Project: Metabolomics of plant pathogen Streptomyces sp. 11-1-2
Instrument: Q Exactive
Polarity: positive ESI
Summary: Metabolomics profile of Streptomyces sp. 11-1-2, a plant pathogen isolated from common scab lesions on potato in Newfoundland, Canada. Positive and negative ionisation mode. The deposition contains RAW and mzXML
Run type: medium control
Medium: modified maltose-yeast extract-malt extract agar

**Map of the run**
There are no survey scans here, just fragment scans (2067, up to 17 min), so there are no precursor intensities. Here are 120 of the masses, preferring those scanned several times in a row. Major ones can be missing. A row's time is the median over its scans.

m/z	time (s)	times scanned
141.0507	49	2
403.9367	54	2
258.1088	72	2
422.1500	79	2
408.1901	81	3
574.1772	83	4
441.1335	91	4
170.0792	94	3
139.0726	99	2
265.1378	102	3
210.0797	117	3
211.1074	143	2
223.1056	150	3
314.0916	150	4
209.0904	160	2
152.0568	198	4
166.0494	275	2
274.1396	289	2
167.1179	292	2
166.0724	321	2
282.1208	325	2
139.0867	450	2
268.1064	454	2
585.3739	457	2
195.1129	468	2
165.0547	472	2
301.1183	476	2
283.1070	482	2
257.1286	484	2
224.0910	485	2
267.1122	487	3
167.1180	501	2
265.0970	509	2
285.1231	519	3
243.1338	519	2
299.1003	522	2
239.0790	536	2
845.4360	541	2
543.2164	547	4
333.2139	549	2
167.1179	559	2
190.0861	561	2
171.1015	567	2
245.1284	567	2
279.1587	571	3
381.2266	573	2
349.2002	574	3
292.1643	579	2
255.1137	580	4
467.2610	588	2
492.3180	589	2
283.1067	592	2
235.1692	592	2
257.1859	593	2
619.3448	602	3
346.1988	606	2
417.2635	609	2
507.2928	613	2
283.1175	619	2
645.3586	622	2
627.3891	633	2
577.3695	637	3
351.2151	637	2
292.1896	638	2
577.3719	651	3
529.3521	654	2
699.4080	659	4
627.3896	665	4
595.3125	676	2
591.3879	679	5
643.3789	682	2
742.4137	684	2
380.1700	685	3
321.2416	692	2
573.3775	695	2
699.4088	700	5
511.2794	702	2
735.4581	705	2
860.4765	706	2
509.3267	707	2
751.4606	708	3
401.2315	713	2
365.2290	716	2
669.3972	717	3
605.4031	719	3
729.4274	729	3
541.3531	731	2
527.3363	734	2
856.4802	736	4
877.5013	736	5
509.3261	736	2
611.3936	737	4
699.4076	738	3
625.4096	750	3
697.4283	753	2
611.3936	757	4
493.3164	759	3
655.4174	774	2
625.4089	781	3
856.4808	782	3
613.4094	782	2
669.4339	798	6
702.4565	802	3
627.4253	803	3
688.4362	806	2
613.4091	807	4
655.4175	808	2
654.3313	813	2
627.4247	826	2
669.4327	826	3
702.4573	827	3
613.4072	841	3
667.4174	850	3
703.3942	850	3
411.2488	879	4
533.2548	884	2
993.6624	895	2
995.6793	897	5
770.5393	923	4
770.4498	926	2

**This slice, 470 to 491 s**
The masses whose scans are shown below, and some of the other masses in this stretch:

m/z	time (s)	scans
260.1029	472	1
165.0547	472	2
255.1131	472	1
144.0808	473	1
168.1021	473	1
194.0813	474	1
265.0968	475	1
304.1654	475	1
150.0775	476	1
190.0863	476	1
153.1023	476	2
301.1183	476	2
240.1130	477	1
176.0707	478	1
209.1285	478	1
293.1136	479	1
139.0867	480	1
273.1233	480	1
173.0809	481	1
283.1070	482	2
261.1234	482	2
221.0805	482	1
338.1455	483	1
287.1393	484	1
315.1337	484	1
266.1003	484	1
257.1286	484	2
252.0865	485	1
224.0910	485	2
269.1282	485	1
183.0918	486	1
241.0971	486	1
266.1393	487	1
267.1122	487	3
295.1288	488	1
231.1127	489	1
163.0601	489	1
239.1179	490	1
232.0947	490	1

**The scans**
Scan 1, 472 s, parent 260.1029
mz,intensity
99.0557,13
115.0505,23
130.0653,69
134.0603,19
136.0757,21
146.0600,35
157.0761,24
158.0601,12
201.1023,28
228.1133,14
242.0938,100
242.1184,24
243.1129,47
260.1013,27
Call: C13H14N3O3+; most likely C13H13N3O3 as [M+H]+. No structure assigned. (p = 0.93).
Assigned peaks: 260.1013 = C13H14N3O3+ precursor; 201.1023 = C12H13N2O+ (loss of CHNO2); 158.0601 = C10H8NO+ (loss of C3H6N2O2); 157.0761 = C10H9N2+ (loss of C3H5NO3); 146.0600 = C9H8NO+ (loss of C4H6N2O2); 136.0757 = C8H10NO+ (loss of C5H4N2O2); 134.0603 = C8H8NO+ (loss of C5H6N2O2); 130.0653 = C9H8N+ (loss of C4H6N2O3); 115.0505 = C4H7N2O2+ (loss of C9H7NO); 99.0557 = C4H7N2O+ (loss of C9H7NO2)
Ranked candidates for C13H13N3O3 [M+H]+: O=C1NCC(=O)N2C1CC1(O)c3ccccc3NC21 (in silico), p=13%; something else, p=87%

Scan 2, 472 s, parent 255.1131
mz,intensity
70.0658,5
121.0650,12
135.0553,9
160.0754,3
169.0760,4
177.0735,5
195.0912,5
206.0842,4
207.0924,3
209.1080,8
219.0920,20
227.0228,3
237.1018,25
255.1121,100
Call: The ion is C15H15N2O2+. (p = 0.99).
Assigned peaks: 255.1121 = C15H15N2O2+ precursor; 237.1018 = C15H13N2O+ (loss of H2O); 219.0920 = C15H11N2+ (loss of 2 H2O); 209.1080 = C14H13N2+ (loss of CH2O2); 207.0924 = C14H11N2+ (loss of CH4O2); 206.0842 = C14H10N2+•; 195.0912 = C13H11N2+ (loss of C2H4O2); 169.0760 = C11H9N2+ (loss of C4H6O2); 160.0754 = C10H10NO+ (loss of C5H5NO); 135.0553 = C7H7N2O+ (loss of C8H8O); 121.0650 = C8H9O+ (loss of C7H6N2O); 70.0658 = C4H8N+ (loss of C11H7NO2)

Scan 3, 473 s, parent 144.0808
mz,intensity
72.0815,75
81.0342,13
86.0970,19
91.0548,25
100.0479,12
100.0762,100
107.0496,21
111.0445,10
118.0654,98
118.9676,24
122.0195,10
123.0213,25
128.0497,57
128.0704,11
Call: The ion is C10H10N+.

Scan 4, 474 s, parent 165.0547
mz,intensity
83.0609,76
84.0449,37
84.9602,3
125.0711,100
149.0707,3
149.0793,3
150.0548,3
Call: The ion is C9H9O3+. A better scan would help confirm this. Much of the strong signal is not assigned to this ion.

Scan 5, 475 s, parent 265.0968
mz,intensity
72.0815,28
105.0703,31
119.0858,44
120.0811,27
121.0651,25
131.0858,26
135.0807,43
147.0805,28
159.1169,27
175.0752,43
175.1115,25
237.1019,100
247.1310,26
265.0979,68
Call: Best ion formula, uncertain: C16H13N2O2+. Another ion of the same compound would help confirm this.

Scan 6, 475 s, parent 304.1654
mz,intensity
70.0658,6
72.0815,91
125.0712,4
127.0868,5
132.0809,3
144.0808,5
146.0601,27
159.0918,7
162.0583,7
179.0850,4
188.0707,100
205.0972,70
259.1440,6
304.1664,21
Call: [M+H]+ of C16H21N3O3; probably Val-trp, CC(C)C(N)C(=O)NC(Cc1c[nH]c2ccccc12)C(=O)O or a near isomer. (p = 0.87). Likely class: Carboxylic acids and derivatives.
Assigned peaks: 304.1664 = C16H22N3O3+ precursor; 259.1440 = C15H19N2O2+ (loss of CH3NO); 205.0972 = C11H13N2O2+ (loss of C5H9NO); 188.0707 = C11H10NO2+ (loss of C5H12N2O); 179.0850 = C14H11+; 159.0918 = C10H11N2+ (loss of C6H11NO3); 146.0601 = C9H8NO+ (loss of C7H14N2O2); 144.0808 = C10H10N+ (loss of C6H12N2O3); 127.0868 = C6H11N2O+ (loss of C10H11NO2); 72.0815 = C4H10N+; 70.0658 = C4H8N+

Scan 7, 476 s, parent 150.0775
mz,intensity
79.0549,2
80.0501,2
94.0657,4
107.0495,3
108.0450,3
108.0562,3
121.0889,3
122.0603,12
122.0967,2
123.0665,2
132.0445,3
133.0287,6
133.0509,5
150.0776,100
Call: C6H8N5+; most likely C6H7N5 as [M+H]+. No structure assigned.

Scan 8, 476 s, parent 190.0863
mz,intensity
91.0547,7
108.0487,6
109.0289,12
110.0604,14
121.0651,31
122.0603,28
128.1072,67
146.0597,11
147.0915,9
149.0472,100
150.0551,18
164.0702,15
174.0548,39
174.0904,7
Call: Best ion formula, uncertain: C11H12NO2+. (p = 0.77).
Assigned peaks: 174.0548 = C10H8NO2+ (loss of CH4); 164.0702 = C9H10NO2+ (loss of C2H2); 150.0551 = C8H8NO2+ (loss of C3H4); 149.0472 = C8H7NO2+•; 146.0597 = C9H8NO+ (loss of C2H4O); 122.0603 = C7H8NO+ (loss of C4H4O); 121.0651 = C8H9O+ (loss of C3H3NO); 110.0604 = C6H8NO+ (loss of C5H4O); 109.0289 = C6H5O2+ (loss of C5H7N); 91.0547 = C7H7+ (loss of C4H5NO2)

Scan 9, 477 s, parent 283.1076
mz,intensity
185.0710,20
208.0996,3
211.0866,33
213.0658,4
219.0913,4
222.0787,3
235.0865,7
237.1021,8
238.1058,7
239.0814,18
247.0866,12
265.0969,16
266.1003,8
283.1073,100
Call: C16H15N2O3+; most likely C16H14N2O3 as [M+H]+. No structure assigned. (p = 0.92). Likely class: Harmala alkaloids.
Assigned peaks: 283.1073 = C16H15N2O3+ precursor; 265.0969 = C16H13N2O2+ (loss of H2O); 247.0866 = C16H11N2O+ (loss of 2 H2O); 239.0814 = C14H11N2O2+ (loss of C2H4O); 237.1021 = C15H13N2O+ (loss of CH2O2); 235.0865 = C15H11N2O+ (loss of CH4O2); 219.0913 = C15H11N2+ (loss of CH2O2 + H2O); 213.0658 = C12H9N2O2+ (loss of C4H6O); 211.0866 = C13H11N2O+ (loss of C3H4O2); 208.0996 = C14H12N2+•; 185.0710 = C11H9N2O+ (loss of C5H6O2)

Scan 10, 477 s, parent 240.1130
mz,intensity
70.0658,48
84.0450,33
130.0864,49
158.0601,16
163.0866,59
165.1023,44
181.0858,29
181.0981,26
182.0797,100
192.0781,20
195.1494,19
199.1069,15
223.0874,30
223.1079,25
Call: Best ion formula, uncertain: C14H14N3O+. Another ion of the same compound would help confirm this. Much of the strong signal is not assigned to this ion.

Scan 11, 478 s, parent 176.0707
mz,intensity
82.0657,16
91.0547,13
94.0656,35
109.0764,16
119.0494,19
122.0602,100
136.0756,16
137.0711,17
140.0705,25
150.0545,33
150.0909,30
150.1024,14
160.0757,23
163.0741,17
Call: The ion is C10H10NO2+. (p = 0.99).
Assigned peaks: 150.0545 = C8H8NO2+ (loss of C2H2); 122.0602 = C7H8NO+ (loss of C3H2O); 119.0494 = C8H7O+ (loss of C2H3NO); 94.0656 = C6H8N+ (loss of C4H2O2); 91.0547 = C7H7+ (loss of C3H3NO2)

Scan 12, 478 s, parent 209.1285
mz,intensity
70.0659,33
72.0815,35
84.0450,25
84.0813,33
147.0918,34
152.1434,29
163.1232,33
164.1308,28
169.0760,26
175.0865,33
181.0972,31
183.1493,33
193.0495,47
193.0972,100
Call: Best ion formula, uncertain: C11H17N2O2+. (p = 0.77).
Assigned peaks: 193.0972 = C10H13N2O2+ (loss of CH4); 181.0972 = C9H13N2O2+ (loss of C2H4); 175.0865 = C10H11N2O+; 164.1308 = C10H16N2+•; 163.1232 = C10H15N2+ (loss of CH2O2); 147.0918 = C9H11N2+ (loss of C2H6O2); 84.0813 = C5H10N+ (loss of C6H7NO2); 84.0450 = C4H6NO+ (loss of C7H11NO); 72.0815 = C4H10N+ (loss of C7H7NO2); 70.0659 = C4H8N+ (loss of C7H9NO2)

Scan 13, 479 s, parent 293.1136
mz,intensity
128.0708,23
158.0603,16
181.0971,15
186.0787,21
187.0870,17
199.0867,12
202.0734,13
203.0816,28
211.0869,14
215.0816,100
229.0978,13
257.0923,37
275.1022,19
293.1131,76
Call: Candidate ion formulas, none certain: C14H17N2O5+ 0.90. Top candidate: [M+H]+ of C14H16N2O5. If C14H17N2O5+: fragment formulas: 275.1022 C14H15N2O4+, 257.0923 C14H13N2O3+, 229.0978 C13H13N2O2+, 215.0816 C12H11N2O2+, 211.0869 C13H11N2O+, 203.0816 C11H11N2O2+, 199.0867 C12H11N2O+, 187.0870 C11H11N2O+, 181.0971 C9H13N2O2+, 158.0603 C10H8NO+, 128.0708 C6H10NO2+. Losses from the precursor: 2 H2O to 257.0923, CH2O2 + H2O to 229.0978.

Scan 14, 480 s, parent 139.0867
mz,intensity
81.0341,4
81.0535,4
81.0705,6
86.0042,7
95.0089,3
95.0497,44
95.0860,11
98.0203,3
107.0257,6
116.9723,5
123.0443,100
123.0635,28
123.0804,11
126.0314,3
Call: Best ion formula, uncertain: C7H11N2O+. Much of the strong signal is not assigned to this ion.

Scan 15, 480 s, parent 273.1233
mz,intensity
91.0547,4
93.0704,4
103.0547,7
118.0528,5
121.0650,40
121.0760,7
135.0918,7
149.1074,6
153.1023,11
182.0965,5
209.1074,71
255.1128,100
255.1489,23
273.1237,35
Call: C15H17N2O3+; most likely C15H16N2O3 as [M+H]+. No structure assigned. (p = 0.94).
Assigned peaks: 273.1237 = C15H17N2O3+ precursor; 255.1128 = C15H15N2O2+ (loss of H2O); 209.1074 = C14H13N2+ (loss of CH2O2 + H2O); 182.0965 = C13H12N+ (loss of C2H5NO3); 153.1023 = C8H13N2O+ (loss of C7H4O2); 149.1074 = C9H13N2+ (loss of C6H4O3); 135.0918 = C8H11N2+ (loss of C7H6O3); 121.0760 = C7H9N2+ (loss of C8H8O3); 121.0650 = C8H9O+ (loss of C7H8N2O2); 103.0547 = C8H7+ (loss of C7H10N2O3); 93.0704 = C7H9+ (loss of C8H8N2O3); 91.0547 = C7H7+ (loss of C8H10N2O3)

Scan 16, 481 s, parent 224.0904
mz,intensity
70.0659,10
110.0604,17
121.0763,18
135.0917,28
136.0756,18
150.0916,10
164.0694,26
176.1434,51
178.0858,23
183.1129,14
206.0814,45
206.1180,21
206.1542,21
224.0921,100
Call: The ion is C11H14NO4+.

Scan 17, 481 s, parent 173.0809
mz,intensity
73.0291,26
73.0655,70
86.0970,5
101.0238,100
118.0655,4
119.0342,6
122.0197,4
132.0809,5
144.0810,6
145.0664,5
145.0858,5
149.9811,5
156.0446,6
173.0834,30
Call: The ion is C8H13O4+. A better scan would help confirm this. (p = 0.97).
Assigned peaks: 145.0858 = C7H13O3+ (loss of CO); 119.0342 = C4H7O4+ (loss of C4H6); 101.0238 = C4H5O3+ (loss of C4H8O); 73.0655 = C4H9O+ (loss of C4H4O3); 73.0291 = C3H5O2+ (loss of C5H8O2)

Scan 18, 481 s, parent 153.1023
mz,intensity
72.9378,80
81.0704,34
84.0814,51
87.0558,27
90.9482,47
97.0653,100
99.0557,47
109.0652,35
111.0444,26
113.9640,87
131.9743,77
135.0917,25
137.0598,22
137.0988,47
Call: Best ion formula, uncertain: C8H13N2O+. A better scan would help confirm this. Much of the strong signal is not assigned to this ion.

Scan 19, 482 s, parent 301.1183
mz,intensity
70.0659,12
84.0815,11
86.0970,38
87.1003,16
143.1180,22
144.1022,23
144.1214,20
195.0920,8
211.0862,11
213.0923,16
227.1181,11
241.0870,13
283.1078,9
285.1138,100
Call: The ion is C16H17N2O4+. A better scan would help confirm this.

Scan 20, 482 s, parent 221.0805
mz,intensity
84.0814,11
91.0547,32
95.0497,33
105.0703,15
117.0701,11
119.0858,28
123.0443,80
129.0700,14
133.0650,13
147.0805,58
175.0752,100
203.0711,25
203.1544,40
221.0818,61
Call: Precursor ion composition C12H13O4+; no structure assigned.
Assigned peaks: 221.0818 = C12H13O4+ precursor; 203.0711 = C12H11O3+ (loss of H2O); 175.0752 = C11H11O2+ (loss of CH2O2); 147.0805 = C10H11O+ (loss of C2H2O3); 133.0650 = C9H9O+ (loss of C3H4O3); 129.0700 = C10H9+ (loss of C2H4O4); 123.0443 = C7H7O2+ (loss of C5H6O2); 119.0858 = C9H11+ (loss of C3H2O4); 117.0701 = C9H9+ (loss of C3H4O4); 105.0703 = C8H9+ (loss of C4H4O4); 95.0497 = C6H7O+ (loss of C6H6O3); 91.0547 = C7H7+ (loss of C5H6O4)

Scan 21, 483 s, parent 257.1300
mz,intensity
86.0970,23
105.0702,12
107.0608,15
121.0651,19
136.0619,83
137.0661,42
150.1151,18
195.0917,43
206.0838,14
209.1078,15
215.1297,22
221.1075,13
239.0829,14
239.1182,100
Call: By mass alone: 136.0619 C5H6N5+, 121.0651 C8H9O+, 107.0608 C6H7N2+, 105.0702 C8H9+, 86.0970 C5H12N+. Commonly read as 136.0619 (protonated adenine), 86.0970 (leucine or isoleucine immonium), though other structures fit.

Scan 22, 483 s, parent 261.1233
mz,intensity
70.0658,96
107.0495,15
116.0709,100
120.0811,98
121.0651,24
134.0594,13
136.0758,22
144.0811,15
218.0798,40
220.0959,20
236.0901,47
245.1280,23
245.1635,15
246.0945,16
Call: C14H17N2O3+; most likely C14H16N2O3 as [M+H]+. No structure assigned. (p = 0.90).
Assigned peaks: 144.0811 = C10H10N+ (loss of C4H7NO3); 136.0758 = C8H10NO+ (loss of C6H7NO2); 134.0594 = C8H8NO+ (loss of C6H9NO2); 121.0651 = C8H9O+ (loss of C6H8N2O2); 120.0811 = C8H10N+ (loss of C6H7NO3); 116.0709 = C5H10NO2+ (loss of C9H7NO); 107.0495 = C7H7O+ (loss of C7H10N2O2); 70.0658 = C4H8N+ (loss of C10H9NO3)

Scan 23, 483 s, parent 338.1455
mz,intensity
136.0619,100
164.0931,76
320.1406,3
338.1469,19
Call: C14H20N5O5+; most likely C14H19N5O5 as [M+H]+. No structure assigned. (p = 0.80). Likely class: Purine nucleosides.
Assigned peaks: 338.1469 = C14H20N5O5+ precursor; 164.0931 = C7H10N5+ (loss of C7H10O5); 136.0619 = C5H6N5+
Ranked candidates for C14H19N5O5 [M+H]+: CCNc1ncnc2c1ncn2C1OC(COC(C)=O)C(O)C1O (in silico), p=10%; something else, p=90%

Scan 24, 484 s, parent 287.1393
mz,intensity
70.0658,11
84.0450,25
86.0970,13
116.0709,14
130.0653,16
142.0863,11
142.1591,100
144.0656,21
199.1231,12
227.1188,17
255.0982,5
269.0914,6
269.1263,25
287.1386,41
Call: C16H19N2O3+; most likely C16H18N2O3 as [M+H]+. No structure assigned. (p = 0.77).
Assigned peaks: 287.1386 = C16H19N2O3+ precursor; 227.1188 = C14H15N2O+ (loss of C2H4O2); 199.1231 = C13H15N2+ (loss of C3H4O3); 144.0656 = C6H10NO3+ (loss of C10H9N); 142.0863 = C7H12NO2+ (loss of C9H7NO); 130.0653 = C9H8N+ (loss of C7H11NO3); 116.0709 = C5H10NO2+ (loss of C11H9NO); 86.0970 = C5H12N+; 84.0450 = C4H6NO+; 70.0658 = C4H8N+

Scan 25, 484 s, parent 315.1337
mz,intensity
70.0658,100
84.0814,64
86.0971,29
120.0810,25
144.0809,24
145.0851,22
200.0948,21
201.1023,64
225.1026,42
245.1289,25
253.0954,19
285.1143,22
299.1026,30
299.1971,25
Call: Best ion formula, uncertain: C17H19N2O4+. The call may need more than this one scan. (p = 0.63).
Assigned peaks: 299.1026 = C16H15N2O4+ (loss of CH4); 245.1289 = C14H17N2O2+ (loss of C3H2O2); 225.1026 = C14H13N2O+ (loss of C3H6O3); 201.1023 = C12H13N2O+ (loss of C5H6O3); 200.0948 = C12H12N2O+•; 144.0809 = C10H10N+ (loss of C7H9NO4); 120.0810 = C8H10N+ (loss of C9H9NO4); 86.0971 = C5H12N+; 84.0814 = C5H10N+; 70.0658 = C4H8N+

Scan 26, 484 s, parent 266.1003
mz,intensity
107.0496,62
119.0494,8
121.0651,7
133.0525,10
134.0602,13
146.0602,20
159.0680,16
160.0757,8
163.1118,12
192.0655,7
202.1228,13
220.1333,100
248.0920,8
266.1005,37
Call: By mass alone: 121.0651 C8H9O+, 107.0496 C7H7O+.

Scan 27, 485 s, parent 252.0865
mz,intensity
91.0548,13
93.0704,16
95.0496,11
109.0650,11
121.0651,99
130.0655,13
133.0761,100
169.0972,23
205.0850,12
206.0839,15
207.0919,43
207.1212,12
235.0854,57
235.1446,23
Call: Best ion formula, uncertain: C12H14NO5+.

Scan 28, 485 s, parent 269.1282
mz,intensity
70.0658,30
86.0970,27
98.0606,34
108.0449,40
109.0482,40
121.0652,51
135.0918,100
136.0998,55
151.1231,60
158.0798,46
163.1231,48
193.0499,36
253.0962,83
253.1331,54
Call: Best ion formula, uncertain: C16H17N2O2+. Another ion of the same compound would help confirm this. (p = 0.73).
Assigned peaks: 136.0998 = C8H12N2+•; 135.0918 = C8H11N2+ (loss of C8H6O2); 121.0652 = C8H9O+ (loss of C8H8N2O); 108.0449 = C6H6NO+ (loss of C10H11NO); 98.0606 = C5H8NO+ (loss of C11H9NO); 70.0658 = C4H8N+ (loss of C12H9NO2)

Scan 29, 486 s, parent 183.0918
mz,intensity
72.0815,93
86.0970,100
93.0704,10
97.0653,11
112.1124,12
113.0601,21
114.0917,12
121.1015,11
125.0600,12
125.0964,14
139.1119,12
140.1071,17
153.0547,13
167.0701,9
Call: By mass alone: 86.0970 C5H12N+, 72.0815 C4H10N+. Commonly read as 86.0970 (leucine or isoleucine immonium), though other structures fit.

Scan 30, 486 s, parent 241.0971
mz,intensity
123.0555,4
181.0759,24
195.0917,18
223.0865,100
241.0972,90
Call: C14H13N2O2+; most likely C14H12N2O2 as [M+H]+. No structure assigned. (p = 0.83).
Assigned peaks: 241.0972 = C14H13N2O2+ precursor; 223.0865 = C14H11N2O+ (loss of H2O); 195.0917 = C13H11N2+ (loss of CH2O2); 181.0759 = C12H9N2+ (loss of C2H4O2)
Ranked candidates for C14H12N2O2 [M+H]+: O=C(O)CCc1nccc2c1[nH]c1ccccc12, p=15%; something else, p=85%

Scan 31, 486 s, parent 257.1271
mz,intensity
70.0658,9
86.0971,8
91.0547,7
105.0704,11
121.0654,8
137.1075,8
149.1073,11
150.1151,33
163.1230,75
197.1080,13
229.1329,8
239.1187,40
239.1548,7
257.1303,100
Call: By mass alone: 163.1230 C10H15N2+, 149.1073 C9H13N2+, 137.1075 C8H13N2+, 121.0654 C8H9O+, 105.0704 C8H9+, 91.0547 C7H7+, 86.0971 C5H12N+, 70.0658 C4H8N+.

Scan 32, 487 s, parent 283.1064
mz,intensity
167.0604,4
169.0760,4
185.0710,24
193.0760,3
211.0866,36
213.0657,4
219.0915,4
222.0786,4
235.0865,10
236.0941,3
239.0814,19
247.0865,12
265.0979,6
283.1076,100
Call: C16H15N2O3+; most likely C16H14N2O3 as [M+H]+. No structure assigned. (p = 0.86).
Assigned peaks: 283.1076 = C16H15N2O3+ precursor; 265.0979 = C16H13N2O2+ (loss of H2O); 247.0865 = C16H11N2O+ (loss of 2 H2O); 239.0814 = C14H11N2O2+ (loss of C2H4O); 235.0865 = C15H11N2O+ (loss of CH4O2); 222.0786 = C14H10N2O+•; 219.0915 = C15H11N2+ (loss of CH2O2 + H2O); 213.0657 = C12H9N2O2+ (loss of C4H6O); 211.0866 = C13H11N2O+ (loss of C3H4O2); 193.0760 = C13H9N2+ (loss of C3H6O3); 185.0710 = C11H9N2O+ (loss of C5H6O2); 169.0760 = C11H9N2+ (loss of C5H6O3); 167.0604 = C11H7N2+ (loss of C5H8O3)

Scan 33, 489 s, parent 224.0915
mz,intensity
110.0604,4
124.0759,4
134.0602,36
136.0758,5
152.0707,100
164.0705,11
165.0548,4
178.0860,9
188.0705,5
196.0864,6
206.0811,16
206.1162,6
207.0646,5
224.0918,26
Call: The ion is C11H14NO4+. (p = 1.00).
Assigned peaks: 224.0918 = C11H14NO4+ precursor; 207.0646 = C11H11O4+ (loss of NH3); 206.0811 = C11H12NO3+ (loss of H2O); 188.0705 = C11H10NO2+ (loss of 2 H2O); 178.0860 = C10H12NO2+ (loss of CH2O2); 165.0548 = C9H9O3+ (loss of C2H5NO); 164.0705 = C9H10NO2+ (loss of C2H4O2); 152.0707 = C8H10NO2+ (loss of C3H4O2); 136.0758 = C8H10NO+ (loss of C3H4O3); 134.0602 = C8H8NO+ (loss of C3H6O3); 124.0759 = C7H10NO+ (loss of C4H4O3); 110.0604 = C6H8NO+ (loss of C5H6O3)

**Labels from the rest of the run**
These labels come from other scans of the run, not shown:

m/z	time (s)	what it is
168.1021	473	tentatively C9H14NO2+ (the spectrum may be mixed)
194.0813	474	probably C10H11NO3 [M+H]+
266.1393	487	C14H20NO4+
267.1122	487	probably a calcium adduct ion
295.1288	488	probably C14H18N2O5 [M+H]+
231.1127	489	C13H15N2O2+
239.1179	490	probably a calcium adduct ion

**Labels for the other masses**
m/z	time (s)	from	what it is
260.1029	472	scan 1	probably C13H13N3O3 [M+H]+
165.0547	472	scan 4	probably C9H9O3+ (the spectrum may be mixed)
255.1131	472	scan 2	C15H15N2O2+
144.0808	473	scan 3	probably C10H10N+
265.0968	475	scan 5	tentatively C16H13N2O2+
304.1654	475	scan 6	likely Val-trp or an isomer, C16H21N3O3 [M+H]+
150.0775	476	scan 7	probably C6H7N5 [M+H]+
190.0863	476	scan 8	tentatively C11H12NO2+
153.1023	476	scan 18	tentatively C8H13N2O+ (the spectrum may be mixed)
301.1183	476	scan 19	probably C16H17N2O4+
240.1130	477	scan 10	tentatively C14H14N3O+ (the spectrum may be mixed)
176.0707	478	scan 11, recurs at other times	C10H10NO2+ (perhaps background, or a peak's tail)
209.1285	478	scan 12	tentatively C11H17N2O2+
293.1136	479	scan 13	unknown
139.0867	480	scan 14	tentatively C7H11N2O+ (the spectrum may be mixed)
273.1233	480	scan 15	probably C15H16N2O3 [M+H]+
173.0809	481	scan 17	probably C8H13O4+
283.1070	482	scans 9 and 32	probably C16H14N2O3 [M+H]+
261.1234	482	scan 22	probably C14H16N2O3 [M+H]+
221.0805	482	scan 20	C12H13O4+
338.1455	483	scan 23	probably C14H19N5O5 [M+H]+
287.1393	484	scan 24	probably C16H18N2O3 [M+H]+
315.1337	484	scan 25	tentatively C17H19N2O4+
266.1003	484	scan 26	unknown
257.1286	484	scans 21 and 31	unknown
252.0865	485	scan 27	tentatively C12H14NO5+
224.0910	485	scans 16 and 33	probably C11H14NO4+
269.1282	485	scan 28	tentatively C16H17N2O2+
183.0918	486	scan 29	unknown
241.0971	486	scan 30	probably C14H12N2O2 [M+H]+
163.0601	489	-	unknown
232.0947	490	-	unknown